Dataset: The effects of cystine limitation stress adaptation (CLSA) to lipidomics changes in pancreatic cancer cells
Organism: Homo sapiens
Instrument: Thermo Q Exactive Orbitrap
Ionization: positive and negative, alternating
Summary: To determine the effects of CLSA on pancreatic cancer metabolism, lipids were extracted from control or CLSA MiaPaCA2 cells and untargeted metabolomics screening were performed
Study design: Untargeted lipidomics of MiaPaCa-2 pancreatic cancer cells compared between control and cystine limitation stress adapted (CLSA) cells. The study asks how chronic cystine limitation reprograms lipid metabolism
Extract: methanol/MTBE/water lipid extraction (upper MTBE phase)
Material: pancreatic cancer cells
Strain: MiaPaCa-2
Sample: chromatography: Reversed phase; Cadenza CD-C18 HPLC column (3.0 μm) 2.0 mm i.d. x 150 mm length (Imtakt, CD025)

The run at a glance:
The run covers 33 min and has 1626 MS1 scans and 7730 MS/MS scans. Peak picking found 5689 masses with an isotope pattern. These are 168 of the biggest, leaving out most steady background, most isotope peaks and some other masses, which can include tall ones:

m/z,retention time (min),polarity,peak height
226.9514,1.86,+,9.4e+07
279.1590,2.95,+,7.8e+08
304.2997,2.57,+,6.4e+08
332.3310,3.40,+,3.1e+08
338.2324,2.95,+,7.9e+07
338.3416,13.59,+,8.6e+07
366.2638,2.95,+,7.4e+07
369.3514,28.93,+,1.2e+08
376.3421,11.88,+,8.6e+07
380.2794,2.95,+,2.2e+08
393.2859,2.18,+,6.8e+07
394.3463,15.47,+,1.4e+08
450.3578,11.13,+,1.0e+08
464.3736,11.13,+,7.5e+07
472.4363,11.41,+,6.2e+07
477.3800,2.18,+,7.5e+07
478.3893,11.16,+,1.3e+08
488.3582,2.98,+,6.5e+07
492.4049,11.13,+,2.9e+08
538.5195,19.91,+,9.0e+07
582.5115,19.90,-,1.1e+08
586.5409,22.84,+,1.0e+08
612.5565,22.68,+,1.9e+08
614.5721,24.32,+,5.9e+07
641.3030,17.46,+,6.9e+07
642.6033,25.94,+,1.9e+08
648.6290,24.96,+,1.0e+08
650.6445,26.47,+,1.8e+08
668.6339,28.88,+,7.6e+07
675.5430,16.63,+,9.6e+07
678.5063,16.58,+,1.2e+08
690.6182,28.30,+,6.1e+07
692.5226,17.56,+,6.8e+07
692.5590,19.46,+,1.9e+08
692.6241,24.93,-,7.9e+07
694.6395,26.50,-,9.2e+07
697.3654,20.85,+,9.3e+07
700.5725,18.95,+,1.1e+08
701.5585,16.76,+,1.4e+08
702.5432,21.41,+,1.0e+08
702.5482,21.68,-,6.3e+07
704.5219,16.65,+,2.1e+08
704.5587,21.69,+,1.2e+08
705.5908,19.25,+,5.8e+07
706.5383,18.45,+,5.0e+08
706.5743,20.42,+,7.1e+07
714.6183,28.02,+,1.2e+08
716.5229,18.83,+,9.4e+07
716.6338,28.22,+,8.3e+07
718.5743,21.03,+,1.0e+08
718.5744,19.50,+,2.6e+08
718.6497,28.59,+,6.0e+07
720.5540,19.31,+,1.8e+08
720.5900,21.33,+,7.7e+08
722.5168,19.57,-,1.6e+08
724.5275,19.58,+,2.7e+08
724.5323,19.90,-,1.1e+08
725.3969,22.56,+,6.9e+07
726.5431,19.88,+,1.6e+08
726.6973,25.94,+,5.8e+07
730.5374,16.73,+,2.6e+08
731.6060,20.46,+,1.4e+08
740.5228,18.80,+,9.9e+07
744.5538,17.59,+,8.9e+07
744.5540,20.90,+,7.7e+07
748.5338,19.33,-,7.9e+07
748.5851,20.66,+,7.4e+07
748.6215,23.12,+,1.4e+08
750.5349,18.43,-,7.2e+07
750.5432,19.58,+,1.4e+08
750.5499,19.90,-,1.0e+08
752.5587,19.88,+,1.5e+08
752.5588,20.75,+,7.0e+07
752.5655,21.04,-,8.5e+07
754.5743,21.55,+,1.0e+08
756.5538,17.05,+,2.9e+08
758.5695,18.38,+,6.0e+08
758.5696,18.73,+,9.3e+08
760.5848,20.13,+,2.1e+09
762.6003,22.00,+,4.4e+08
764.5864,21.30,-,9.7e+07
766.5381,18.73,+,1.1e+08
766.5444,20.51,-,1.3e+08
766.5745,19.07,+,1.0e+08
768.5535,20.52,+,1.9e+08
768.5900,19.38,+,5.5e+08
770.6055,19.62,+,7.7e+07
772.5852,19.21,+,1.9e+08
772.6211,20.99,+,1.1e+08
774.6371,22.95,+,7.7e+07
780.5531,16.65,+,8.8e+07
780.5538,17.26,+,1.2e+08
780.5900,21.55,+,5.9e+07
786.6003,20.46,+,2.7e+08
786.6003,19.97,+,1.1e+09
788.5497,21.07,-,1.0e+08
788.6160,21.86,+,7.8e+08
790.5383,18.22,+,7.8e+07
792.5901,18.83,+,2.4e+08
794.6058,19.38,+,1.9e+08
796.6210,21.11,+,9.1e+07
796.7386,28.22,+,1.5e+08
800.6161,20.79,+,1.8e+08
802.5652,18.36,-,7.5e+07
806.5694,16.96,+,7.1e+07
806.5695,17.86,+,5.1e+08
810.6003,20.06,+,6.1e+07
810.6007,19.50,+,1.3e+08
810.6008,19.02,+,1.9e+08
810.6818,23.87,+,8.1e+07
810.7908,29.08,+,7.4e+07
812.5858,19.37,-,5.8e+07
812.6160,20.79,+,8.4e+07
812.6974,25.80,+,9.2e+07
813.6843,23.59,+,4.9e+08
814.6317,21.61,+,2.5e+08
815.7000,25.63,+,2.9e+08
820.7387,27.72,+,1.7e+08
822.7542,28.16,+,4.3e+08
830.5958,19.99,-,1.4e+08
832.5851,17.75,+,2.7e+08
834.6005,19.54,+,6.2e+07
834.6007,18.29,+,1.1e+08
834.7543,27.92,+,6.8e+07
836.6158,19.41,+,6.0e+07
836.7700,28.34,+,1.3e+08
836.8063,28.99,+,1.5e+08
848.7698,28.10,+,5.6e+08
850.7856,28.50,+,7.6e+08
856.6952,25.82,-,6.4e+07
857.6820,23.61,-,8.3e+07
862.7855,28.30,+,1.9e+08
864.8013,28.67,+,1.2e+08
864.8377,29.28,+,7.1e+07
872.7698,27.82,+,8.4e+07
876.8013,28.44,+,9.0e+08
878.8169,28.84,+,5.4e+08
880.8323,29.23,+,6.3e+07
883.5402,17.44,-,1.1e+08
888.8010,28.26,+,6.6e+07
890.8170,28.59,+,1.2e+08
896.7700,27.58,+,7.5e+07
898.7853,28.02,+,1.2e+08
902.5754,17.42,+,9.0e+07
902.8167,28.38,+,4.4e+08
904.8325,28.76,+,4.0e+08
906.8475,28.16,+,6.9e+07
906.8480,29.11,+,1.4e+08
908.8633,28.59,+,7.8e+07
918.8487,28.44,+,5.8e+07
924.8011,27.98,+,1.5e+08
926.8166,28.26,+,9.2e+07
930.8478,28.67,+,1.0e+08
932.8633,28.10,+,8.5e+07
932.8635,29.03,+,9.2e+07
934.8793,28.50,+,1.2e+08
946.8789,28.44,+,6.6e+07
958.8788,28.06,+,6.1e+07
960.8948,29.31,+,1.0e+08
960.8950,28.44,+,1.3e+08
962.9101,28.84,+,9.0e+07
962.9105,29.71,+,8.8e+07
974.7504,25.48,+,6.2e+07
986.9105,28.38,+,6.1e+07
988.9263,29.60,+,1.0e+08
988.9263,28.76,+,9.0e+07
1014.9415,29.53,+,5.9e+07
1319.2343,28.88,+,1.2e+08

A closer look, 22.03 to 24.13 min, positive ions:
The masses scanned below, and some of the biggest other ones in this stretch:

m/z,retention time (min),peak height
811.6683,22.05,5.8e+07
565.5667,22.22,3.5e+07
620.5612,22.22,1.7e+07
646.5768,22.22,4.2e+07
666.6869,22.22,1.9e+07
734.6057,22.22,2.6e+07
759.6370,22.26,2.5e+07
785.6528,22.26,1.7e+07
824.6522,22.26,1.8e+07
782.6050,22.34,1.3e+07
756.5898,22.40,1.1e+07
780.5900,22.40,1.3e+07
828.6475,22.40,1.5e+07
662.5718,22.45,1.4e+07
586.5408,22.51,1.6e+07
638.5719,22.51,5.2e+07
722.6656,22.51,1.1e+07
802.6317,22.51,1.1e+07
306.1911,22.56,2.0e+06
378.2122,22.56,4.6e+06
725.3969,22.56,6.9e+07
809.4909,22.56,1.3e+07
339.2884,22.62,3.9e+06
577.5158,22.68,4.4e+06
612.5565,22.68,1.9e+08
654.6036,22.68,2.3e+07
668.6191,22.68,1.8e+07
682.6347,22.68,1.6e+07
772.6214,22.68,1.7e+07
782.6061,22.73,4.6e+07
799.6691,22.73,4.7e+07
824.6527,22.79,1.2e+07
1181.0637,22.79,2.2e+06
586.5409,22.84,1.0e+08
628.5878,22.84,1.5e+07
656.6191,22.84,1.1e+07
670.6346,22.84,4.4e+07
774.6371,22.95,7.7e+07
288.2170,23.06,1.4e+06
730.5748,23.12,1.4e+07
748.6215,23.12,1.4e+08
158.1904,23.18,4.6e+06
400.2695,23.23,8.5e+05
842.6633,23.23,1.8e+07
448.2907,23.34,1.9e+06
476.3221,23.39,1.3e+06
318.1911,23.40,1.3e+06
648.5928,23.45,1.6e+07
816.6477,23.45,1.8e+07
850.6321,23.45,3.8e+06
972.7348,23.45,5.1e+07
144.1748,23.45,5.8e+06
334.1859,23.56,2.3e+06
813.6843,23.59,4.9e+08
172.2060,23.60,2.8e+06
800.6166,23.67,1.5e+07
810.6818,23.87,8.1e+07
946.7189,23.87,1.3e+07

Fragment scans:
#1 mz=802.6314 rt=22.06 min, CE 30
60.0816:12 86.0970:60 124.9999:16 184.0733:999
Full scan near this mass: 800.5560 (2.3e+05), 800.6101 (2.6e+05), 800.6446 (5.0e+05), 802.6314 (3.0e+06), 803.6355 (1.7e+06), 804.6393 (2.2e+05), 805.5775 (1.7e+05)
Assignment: [M+H]+ of PC 37:1, C45H88NO8P.
Peaks:
  86.0970 C5H12N+
  184.0733 C5H15NO4P+

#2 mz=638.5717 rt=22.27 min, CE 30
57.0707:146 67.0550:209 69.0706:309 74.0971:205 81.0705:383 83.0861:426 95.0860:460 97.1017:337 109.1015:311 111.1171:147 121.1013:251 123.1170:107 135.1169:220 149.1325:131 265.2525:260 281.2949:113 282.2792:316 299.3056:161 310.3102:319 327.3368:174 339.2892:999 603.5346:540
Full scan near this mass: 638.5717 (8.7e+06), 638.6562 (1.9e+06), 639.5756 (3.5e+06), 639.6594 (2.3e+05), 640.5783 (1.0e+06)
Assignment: Ion formula C39H76NO5+; adduct and structure open. Class: Glycerolipids.
Peaks:
  57.0707 C4H9+
  67.0550 C5H7+
  69.0706 C5H9+
  81.0705 C6H9+
  83.0861 C6H11+
  95.0860 C7H11+
  97.1017 C7H13+
  109.1015 C8H13+
  111.1171 C8H15+
  121.1013 C9H13+
  123.1170 C9H15+
  135.1169 C10H15+
  149.1325 C11H17+
  265.2525 C18H33O+
  282.2792 C18H36NO+
  310.3102 C20H40NO+
  339.2892 C21H39O3+
  603.5346 C39H71O4+ loss of H2O + NH3

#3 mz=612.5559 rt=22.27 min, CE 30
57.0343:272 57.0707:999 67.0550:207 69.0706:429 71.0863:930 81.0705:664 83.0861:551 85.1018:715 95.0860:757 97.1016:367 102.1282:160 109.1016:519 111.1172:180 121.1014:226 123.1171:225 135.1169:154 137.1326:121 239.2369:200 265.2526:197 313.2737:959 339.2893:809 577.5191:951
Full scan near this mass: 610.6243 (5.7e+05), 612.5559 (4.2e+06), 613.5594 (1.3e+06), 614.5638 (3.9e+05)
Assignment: Ion formula C37H74NO5+; adduct and structure open. Class: Glycerolipids.
Peaks:
  57.0343 C3H5O+
  57.0707 C4H9+
  67.0550 C5H7+
  69.0706 C5H9+
  71.0863 C5H11+
  81.0705 C6H9+
  83.0861 C6H11+
  85.1018 C6H13+
  95.0860 C7H11+
  97.1016 C7H13+
  109.1016 C8H13+
  111.1172 C8H15+
  121.1014 C9H13+
  123.1171 C9H15+
  135.1169 C10H15+
  137.1326 C10H17+
  239.2369 C16H31O+
  265.2526 C18H33O+
  313.2737 C19H37O3+
  339.2893 C21H39O3+
  577.5191 C37H69O4+ loss of H2O + NH3

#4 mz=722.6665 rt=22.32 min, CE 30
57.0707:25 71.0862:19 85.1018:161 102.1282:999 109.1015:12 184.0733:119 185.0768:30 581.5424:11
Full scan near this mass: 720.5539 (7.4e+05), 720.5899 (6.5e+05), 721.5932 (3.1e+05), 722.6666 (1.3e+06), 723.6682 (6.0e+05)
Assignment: The ion is best explained as C45H88NO5+.
Peaks:
  85.1018 C6H13+

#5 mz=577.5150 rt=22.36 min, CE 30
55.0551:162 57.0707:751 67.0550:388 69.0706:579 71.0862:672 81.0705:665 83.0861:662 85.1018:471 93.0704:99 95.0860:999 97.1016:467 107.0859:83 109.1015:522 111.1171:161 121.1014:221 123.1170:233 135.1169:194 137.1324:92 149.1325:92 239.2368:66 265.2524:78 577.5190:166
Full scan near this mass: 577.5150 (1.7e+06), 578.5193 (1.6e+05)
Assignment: Ion formula probably C35H70NaO4+.
Peaks:
  55.0551 C4H7+
  57.0707 C4H9+
  67.0550 C5H7+
  69.0706 C5H9+
  71.0862 C5H11+
  81.0705 C6H9+
  83.0861 C6H11+
  85.1018 C6H13+
  93.0704 C7H9+
  95.0860 C7H11+
  97.1016 C7H13+
  107.0859 C8H11+
  109.1015 C8H13+
  111.1171 C8H15+
  121.1014 C9H13+
  123.1170 C9H15+
  135.1169 C10H15+
  137.1324 C10H17+
  149.1325 C11H17+
  239.2368 C16H31O+
  265.2524 C18H33O+
  577.5190 precursor

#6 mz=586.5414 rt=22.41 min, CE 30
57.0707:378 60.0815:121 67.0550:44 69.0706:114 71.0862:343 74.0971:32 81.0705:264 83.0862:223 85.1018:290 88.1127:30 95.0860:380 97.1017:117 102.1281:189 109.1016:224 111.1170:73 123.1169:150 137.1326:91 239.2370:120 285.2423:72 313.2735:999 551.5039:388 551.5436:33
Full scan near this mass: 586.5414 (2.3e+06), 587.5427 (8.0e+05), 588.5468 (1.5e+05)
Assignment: Ion formula C35H72NO5+; adduct and structure open. Class: Glycerolipids.
Peaks:
  57.0707 C4H9+
  67.0550 C5H7+
  69.0706 C5H9+
  71.0862 C5H11+
  81.0705 C6H9+
  83.0862 C6H11+
  85.1018 C6H13+
  95.0860 C7H11+
  97.1017 C7H13+
  109.1016 C8H13+
  111.1170 C8H15+
  123.1169 C9H15+
  137.1326 C10H17+
  239.2370 C16H31O+
  285.2423 C17H33O3+
  313.2735 C19H37O3+
  551.5039 C35H67O4+ loss of H2O + NH3

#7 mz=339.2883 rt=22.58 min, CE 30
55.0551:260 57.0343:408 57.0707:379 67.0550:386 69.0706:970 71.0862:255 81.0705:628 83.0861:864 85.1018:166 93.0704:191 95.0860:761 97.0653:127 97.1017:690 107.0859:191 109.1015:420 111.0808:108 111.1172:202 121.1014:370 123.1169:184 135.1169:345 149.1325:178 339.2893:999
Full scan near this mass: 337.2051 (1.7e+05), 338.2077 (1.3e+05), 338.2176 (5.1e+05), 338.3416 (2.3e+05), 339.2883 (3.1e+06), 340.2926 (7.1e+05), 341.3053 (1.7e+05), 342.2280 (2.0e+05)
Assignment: This mass peaks at the same time as that of scan 3, which has this ion among its fragments, so it may be a piece formed before the scan. From this scan alone: Ion formula C21H39O3+; adduct and structure open. Class: Glycerolipids.
Peaks:
  55.0551 C4H7+
  57.0343 C3H5O+
  57.0707 C4H9+
  67.0550 C5H7+
  69.0706 C5H9+
  71.0862 C5H11+
  81.0705 C6H9+
  83.0861 C6H11+
  85.1018 C6H13+
  93.0704 C7H9+
  95.0860 C7H11+
  97.0653 C6H9O+
  97.1017 C7H13+
  107.0859 C8H11+
  109.1015 C8H13+
  111.0808 C7H11O+
  111.1172 C8H15+
  121.1014 C9H13+
  123.1169 C9H15+
  135.1169 C10H15+
  149.1325 C11H17+
  339.2893 precursor

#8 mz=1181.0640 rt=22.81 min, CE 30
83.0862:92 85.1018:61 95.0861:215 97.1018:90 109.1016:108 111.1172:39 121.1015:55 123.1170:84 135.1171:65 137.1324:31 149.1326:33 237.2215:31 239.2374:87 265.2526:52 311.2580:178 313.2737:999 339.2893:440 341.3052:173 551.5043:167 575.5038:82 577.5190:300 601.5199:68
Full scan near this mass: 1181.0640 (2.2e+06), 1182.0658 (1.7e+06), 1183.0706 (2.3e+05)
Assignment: Small ions: 135.1171 C10H15+, 123.1170 C9H15+, 121.1015 C9H13+, 109.1016 C8H13+, 97.1018 C7H13+, 95.0861 C7H11+, 85.1018 C6H13+, 83.0862 C6H11+.

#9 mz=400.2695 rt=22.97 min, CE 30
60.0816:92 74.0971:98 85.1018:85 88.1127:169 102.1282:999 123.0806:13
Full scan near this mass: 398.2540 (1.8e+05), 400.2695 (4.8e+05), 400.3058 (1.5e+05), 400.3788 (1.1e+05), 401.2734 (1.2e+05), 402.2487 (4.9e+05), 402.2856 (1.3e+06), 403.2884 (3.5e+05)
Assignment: Ion formula probably C21H38NO6+.
Peaks:
  60.0816 C3H10N+
  74.0971 C4H12N+
  85.1018 C6H13+
  88.1127 C5H14N+
  102.1282 C6H16N+

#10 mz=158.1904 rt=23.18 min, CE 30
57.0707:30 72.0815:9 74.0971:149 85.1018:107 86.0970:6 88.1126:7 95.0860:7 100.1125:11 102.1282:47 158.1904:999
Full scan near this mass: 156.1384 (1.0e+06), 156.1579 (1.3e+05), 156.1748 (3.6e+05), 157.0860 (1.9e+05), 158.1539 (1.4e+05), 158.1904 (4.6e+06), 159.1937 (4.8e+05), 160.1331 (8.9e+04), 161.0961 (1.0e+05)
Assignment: Ion formula C10H24N+; adduct and structure open. Class: Organonitrogen compounds.
Peaks:
  57.0707 C4H9+
  72.0815 C4H10N+ loss of C6H14
  74.0971 C4H12N+ loss of C6H12
  85.1018 C6H13+ loss of C4H11N
  88.1126 C5H14N+ loss of C5H10
  100.1125 C6H14N+ loss of C4H10
  102.1282 C6H16N+ loss of C4H8
  158.1904 precursor

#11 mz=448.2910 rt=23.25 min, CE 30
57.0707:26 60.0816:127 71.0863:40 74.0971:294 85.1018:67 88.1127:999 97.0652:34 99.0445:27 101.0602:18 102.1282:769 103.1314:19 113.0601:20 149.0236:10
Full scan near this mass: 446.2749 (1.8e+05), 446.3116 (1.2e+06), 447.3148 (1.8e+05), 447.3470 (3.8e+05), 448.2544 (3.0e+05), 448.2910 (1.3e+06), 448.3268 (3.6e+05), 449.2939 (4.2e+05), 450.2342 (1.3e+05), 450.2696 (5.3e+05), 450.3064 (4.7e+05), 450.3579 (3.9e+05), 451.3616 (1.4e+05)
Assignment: Small ions: 102.1282 C6H16N+, 88.1127 C5H14N+, 85.1018 C6H13+, 74.0971 C4H12N+, 60.0816 C3H10N+. Formula candidates: C22H42NO8+, score 0.86.

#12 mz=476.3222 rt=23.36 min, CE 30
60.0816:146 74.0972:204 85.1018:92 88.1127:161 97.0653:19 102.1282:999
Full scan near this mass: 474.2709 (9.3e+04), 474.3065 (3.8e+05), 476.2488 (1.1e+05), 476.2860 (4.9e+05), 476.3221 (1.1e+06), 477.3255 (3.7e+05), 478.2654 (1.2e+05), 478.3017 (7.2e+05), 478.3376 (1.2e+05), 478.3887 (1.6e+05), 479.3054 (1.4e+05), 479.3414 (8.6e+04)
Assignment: Small ions: 102.1282 C6H16N+, 88.1127 C5H14N+, 85.1018 C6H13+, 74.0972 C4H12N+. Formula candidates: C24H46NO8+, score 0.83.

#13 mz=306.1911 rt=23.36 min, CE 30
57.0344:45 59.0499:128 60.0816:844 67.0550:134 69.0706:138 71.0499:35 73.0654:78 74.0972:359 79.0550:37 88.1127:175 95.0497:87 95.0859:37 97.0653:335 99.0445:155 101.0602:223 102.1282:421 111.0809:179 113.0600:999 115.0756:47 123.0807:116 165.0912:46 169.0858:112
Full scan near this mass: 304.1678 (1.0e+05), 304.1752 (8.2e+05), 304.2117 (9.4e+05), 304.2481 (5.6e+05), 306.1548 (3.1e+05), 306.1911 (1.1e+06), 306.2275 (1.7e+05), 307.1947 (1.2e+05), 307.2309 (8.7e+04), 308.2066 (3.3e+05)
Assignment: Ion formula C14H28NO6+; adduct and structure open.
Peaks:
  57.0344 C3H5O+
  59.0499 C3H7O+
  67.0550 C5H7+
  69.0706 C5H9+
  73.0654 C4H9O+
  95.0497 C6H7O+
  97.0653 C6H9O+
  99.0445 C5H7O2+
  101.0602 C5H9O2+
  111.0809 C7H11O+
  113.0600 C6H9O2+
  115.0756 C6H11O2+
  123.0807 C8H11O+
  165.0912 C10H13O2+

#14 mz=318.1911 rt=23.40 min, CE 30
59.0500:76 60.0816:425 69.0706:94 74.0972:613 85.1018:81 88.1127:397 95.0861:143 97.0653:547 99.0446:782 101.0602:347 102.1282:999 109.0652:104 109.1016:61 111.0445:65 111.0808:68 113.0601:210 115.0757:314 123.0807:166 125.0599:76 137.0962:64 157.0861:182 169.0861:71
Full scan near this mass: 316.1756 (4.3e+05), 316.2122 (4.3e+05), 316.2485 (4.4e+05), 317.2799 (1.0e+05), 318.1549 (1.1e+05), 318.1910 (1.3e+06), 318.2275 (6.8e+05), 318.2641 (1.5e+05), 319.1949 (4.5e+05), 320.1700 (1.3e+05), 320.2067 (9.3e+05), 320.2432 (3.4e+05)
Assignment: Ion formula C15H28NO6+; adduct and structure open.
Peaks:
  59.0500 C3H7O+
  69.0706 C5H9+
  85.1018 C6H13+
  95.0861 C7H11+
  97.0653 C6H9O+
  99.0446 C5H7O2+
  101.0602 C5H9O2+
  109.0652 C7H9O+
  109.1016 C8H13+
  111.0445 C6H7O2+
  111.0808 C7H11O+
  113.0601 C6H9O2+
  115.0757 C6H11O2+
  123.0807 C8H11O+
  125.0599 C7H9O2+
  137.0962 C9H13O+
  157.0861 C8H13O3+
  169.0861 C9H13O3+

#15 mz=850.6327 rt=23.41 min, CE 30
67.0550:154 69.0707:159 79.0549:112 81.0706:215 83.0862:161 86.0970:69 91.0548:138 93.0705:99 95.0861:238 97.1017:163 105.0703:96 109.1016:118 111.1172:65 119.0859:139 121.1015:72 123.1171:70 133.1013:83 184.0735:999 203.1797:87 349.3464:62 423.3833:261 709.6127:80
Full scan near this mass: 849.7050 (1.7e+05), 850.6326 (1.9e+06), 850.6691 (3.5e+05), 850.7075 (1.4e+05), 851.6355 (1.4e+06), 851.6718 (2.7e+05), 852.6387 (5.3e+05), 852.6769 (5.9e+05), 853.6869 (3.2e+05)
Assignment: Ion formula C49H89NO8P+; adduct and structure open.
Peaks:
  67.0550 C5H7+
  69.0707 C5H9+
  79.0549 C6H7+
  81.0706 C6H9+
  83.0862 C6H11+
  86.0970 C5H12N+
  91.0548 C7H7+
  93.0705 C7H9+
  95.0861 C7H11+
  97.1017 C7H13+
  105.0703 C8H9+
  109.1016 C8H13+
  111.1172 C8H15+
  119.0859 C9H11+
  121.1015 C9H13+
  123.1171 C9H15+
  133.1013 C10H13+
  184.0735 C5H15NO4P+
  203.1797 C15H23+
  349.3464 C24H45O+
  423.3833 C27H51O3+
  709.6127 C47H81O4+

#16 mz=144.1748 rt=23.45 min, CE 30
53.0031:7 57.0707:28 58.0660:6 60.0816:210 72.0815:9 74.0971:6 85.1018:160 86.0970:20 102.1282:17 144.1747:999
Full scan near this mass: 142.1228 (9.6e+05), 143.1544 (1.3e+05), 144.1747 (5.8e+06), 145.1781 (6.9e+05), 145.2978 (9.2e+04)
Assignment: Likely formula C9H21N ([M+H]+, ion C9H22N+).
Peaks:
  57.0707 C4H9+ loss of C5H13N
  60.0816 C3H10N+ loss of C6H12
  72.0815 C4H10N+ loss of C5H12
  85.1018 C6H13+ loss of C3H9N
  86.0970 C5H12N+ loss of C4H10
  102.1282 C6H16N+ loss of C3H6
  144.1747 precursor

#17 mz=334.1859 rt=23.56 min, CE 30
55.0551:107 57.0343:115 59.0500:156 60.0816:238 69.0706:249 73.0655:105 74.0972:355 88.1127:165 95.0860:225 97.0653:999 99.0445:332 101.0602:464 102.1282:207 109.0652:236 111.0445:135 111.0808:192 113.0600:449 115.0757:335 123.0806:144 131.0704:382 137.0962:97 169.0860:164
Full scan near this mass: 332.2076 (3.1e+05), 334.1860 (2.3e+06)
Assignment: Ion formula C15H28NO7+; adduct and structure open.
Peaks:
  55.0551 C4H7+
  57.0343 C3H5O+
  59.0500 C3H7O+
  69.0706 C5H9+
  73.0655 C4H9O+
  95.0860 C7H11+
  97.0653 C6H9O+
  99.0445 C5H7O2+
  101.0602 C5H9O2+
  109.0652 C7H9O+
  111.0445 C6H7O2+
  111.0808 C7H11O+
  113.0600 C6H9O2+
  115.0757 C6H11O2+
  123.0806 C8H11O+
  131.0704 C6H11O3+
  137.0962 C9H13O+
  169.0860 C9H13O3+

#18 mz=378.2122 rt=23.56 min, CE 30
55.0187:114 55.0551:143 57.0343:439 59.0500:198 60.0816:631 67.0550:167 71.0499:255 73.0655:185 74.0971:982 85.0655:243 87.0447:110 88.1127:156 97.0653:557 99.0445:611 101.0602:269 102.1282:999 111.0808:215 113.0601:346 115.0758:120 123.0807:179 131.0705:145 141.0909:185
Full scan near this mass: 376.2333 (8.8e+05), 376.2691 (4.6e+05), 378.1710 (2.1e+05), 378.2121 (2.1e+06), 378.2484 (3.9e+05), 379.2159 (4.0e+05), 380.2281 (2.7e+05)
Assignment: Ion formula C17H32NO8+; adduct and structure open.
Peaks:
  55.0187 C3H3O+
  55.0551 C4H7+
  57.0343 C3H5O+
  59.0500 C3H7O+
  67.0550 C5H7+
  71.0499 C4H7O+
  73.0655 C4H9O+
  85.0655 C5H9O+
  87.0447 C4H7O2+
  97.0653 C6H9O+
  99.0445 C5H7O2+
  101.0602 C5H9O2+
  111.0808 C7H11O+
  113.0601 C6H9O2+
  115.0758 C6H11O2+
  123.0807 C8H11O+
  131.0705 C6H11O3+
  141.0909 C8H13O2+

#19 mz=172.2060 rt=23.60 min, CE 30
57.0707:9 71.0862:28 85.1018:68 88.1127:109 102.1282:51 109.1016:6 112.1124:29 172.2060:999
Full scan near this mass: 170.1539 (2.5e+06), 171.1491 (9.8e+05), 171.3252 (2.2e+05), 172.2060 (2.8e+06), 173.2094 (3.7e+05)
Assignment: Ion formula C11H26N+; adduct and structure open. Class: Organonitrogen compounds.
Peaks:
  57.0707 C4H9+
  71.0862 C5H11+
  85.1018 C6H13+ loss of C5H13N
  88.1127 C5H14N+ loss of C6H12
  102.1282 C6H16N+ loss of C5H10
  172.2060 precursor

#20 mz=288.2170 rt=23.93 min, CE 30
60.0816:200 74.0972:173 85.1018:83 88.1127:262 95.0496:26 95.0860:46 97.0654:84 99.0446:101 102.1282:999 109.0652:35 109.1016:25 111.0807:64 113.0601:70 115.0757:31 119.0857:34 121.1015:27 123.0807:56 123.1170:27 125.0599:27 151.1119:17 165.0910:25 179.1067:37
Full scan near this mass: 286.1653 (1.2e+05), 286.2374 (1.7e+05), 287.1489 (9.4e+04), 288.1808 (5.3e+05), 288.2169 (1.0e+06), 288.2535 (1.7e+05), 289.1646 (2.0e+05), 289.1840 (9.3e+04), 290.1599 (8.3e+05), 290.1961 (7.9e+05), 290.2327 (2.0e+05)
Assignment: Ion formula C15H30NO4+; adduct and structure open.
Peaks:
  85.1018 C6H13+
  95.0860 C7H11+
  97.0654 C6H9O+
  99.0446 C5H7O2+
  111.0807 C7H11O+
  113.0601 C6H9O2+
  123.0807 C8H11O+

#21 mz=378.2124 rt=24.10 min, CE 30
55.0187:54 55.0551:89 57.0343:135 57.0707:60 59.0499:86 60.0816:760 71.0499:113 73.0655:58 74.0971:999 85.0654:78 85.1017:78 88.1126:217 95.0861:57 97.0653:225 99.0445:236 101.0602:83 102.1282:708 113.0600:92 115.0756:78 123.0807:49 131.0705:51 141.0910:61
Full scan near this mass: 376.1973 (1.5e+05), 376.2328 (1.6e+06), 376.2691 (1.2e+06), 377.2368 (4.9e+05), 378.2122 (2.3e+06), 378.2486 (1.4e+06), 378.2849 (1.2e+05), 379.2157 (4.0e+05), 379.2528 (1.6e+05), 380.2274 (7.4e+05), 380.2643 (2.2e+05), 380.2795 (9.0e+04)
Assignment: Ion formula C17H32NO8+; adduct and structure open.
Peaks:
  55.0187 C3H3O+
  55.0551 C4H7+
  57.0343 C3H5O+
  57.0707 C4H9+
  59.0499 C3H7O+
  71.0499 C4H7O+
  73.0655 C4H9O+
  85.0654 C5H9O+
  85.1017 C6H13+
  95.0861 C7H11+
  97.0653 C6H9O+
  99.0445 C5H7O2+
  101.0602 C5H9O2+
  113.0600 C6H9O2+
  115.0756 C6H11O2+
  123.0807 C8H11O+
  131.0705 C6H11O3+
  141.0910 C8H13O2+

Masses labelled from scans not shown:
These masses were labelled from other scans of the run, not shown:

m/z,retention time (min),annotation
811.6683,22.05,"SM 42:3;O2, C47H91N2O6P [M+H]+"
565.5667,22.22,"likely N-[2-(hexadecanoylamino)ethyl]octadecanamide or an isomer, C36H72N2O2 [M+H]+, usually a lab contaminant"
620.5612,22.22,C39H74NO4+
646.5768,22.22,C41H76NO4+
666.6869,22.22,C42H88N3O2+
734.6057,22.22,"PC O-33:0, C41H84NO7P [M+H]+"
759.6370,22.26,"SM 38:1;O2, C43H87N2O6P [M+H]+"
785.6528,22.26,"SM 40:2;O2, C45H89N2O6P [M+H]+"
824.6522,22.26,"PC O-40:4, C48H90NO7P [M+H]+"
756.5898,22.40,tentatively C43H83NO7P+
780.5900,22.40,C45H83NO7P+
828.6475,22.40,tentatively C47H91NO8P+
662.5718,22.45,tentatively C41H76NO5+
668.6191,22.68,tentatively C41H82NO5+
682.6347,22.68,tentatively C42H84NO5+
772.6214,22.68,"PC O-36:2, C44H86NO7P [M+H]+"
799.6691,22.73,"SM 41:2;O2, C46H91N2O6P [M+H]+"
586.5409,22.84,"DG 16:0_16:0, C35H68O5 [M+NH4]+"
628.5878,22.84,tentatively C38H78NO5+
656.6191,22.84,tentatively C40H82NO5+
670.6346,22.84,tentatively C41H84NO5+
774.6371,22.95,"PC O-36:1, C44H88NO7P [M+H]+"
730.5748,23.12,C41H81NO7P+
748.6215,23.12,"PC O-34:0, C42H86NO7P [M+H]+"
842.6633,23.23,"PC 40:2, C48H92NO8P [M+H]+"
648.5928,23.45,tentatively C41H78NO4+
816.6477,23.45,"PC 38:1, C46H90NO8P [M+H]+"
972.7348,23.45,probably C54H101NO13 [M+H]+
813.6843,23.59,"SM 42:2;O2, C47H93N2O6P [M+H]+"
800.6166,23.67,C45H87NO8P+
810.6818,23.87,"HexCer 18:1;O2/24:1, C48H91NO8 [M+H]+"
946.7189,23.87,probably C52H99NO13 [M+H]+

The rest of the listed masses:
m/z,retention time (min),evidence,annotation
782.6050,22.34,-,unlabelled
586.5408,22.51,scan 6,C35H72NO5+
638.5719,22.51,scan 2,C39H76NO5+
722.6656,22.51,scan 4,C45H88NO5+
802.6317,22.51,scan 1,"PC 37:1, C45H88NO8P [M+H]+"
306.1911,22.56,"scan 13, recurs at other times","C14H28NO6+ (perhaps background, or a peak's tail)"
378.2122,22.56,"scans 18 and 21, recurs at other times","C17H32NO8+ (perhaps background, or a peak's tail)"
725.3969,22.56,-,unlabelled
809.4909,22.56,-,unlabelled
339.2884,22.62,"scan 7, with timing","C21H39O3+, probably an in-source fragment of the molecule that gives 612.5565 (C37H74NO5+)"
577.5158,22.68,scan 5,tentatively C35H70NaO4+
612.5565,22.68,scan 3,C37H74NO5+
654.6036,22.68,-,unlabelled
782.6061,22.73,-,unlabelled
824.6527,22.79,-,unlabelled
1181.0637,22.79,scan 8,unlabelled
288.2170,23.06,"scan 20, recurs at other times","C15H30NO4+ (perhaps background, or a peak's tail)"
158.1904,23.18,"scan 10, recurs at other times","C10H24N+ (perhaps background, or a peak's tail)"
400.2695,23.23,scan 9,tentatively C21H38NO6+
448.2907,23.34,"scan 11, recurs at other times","unlabelled (perhaps background, or a peak's tail)"
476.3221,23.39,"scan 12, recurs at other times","unlabelled (perhaps background, or a peak's tail)"
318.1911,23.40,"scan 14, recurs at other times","C15H28NO6+ (perhaps background, or a peak's tail)"
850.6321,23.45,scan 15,C49H89NO8P+
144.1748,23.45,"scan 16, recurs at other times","probably C9H21N [M+H]+ (perhaps background, or a peak's tail)"
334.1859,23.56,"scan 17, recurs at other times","C15H28NO7+ (perhaps background, or a peak's tail)"
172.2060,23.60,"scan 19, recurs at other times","C11H26N+ (perhaps background, or a peak's tail)"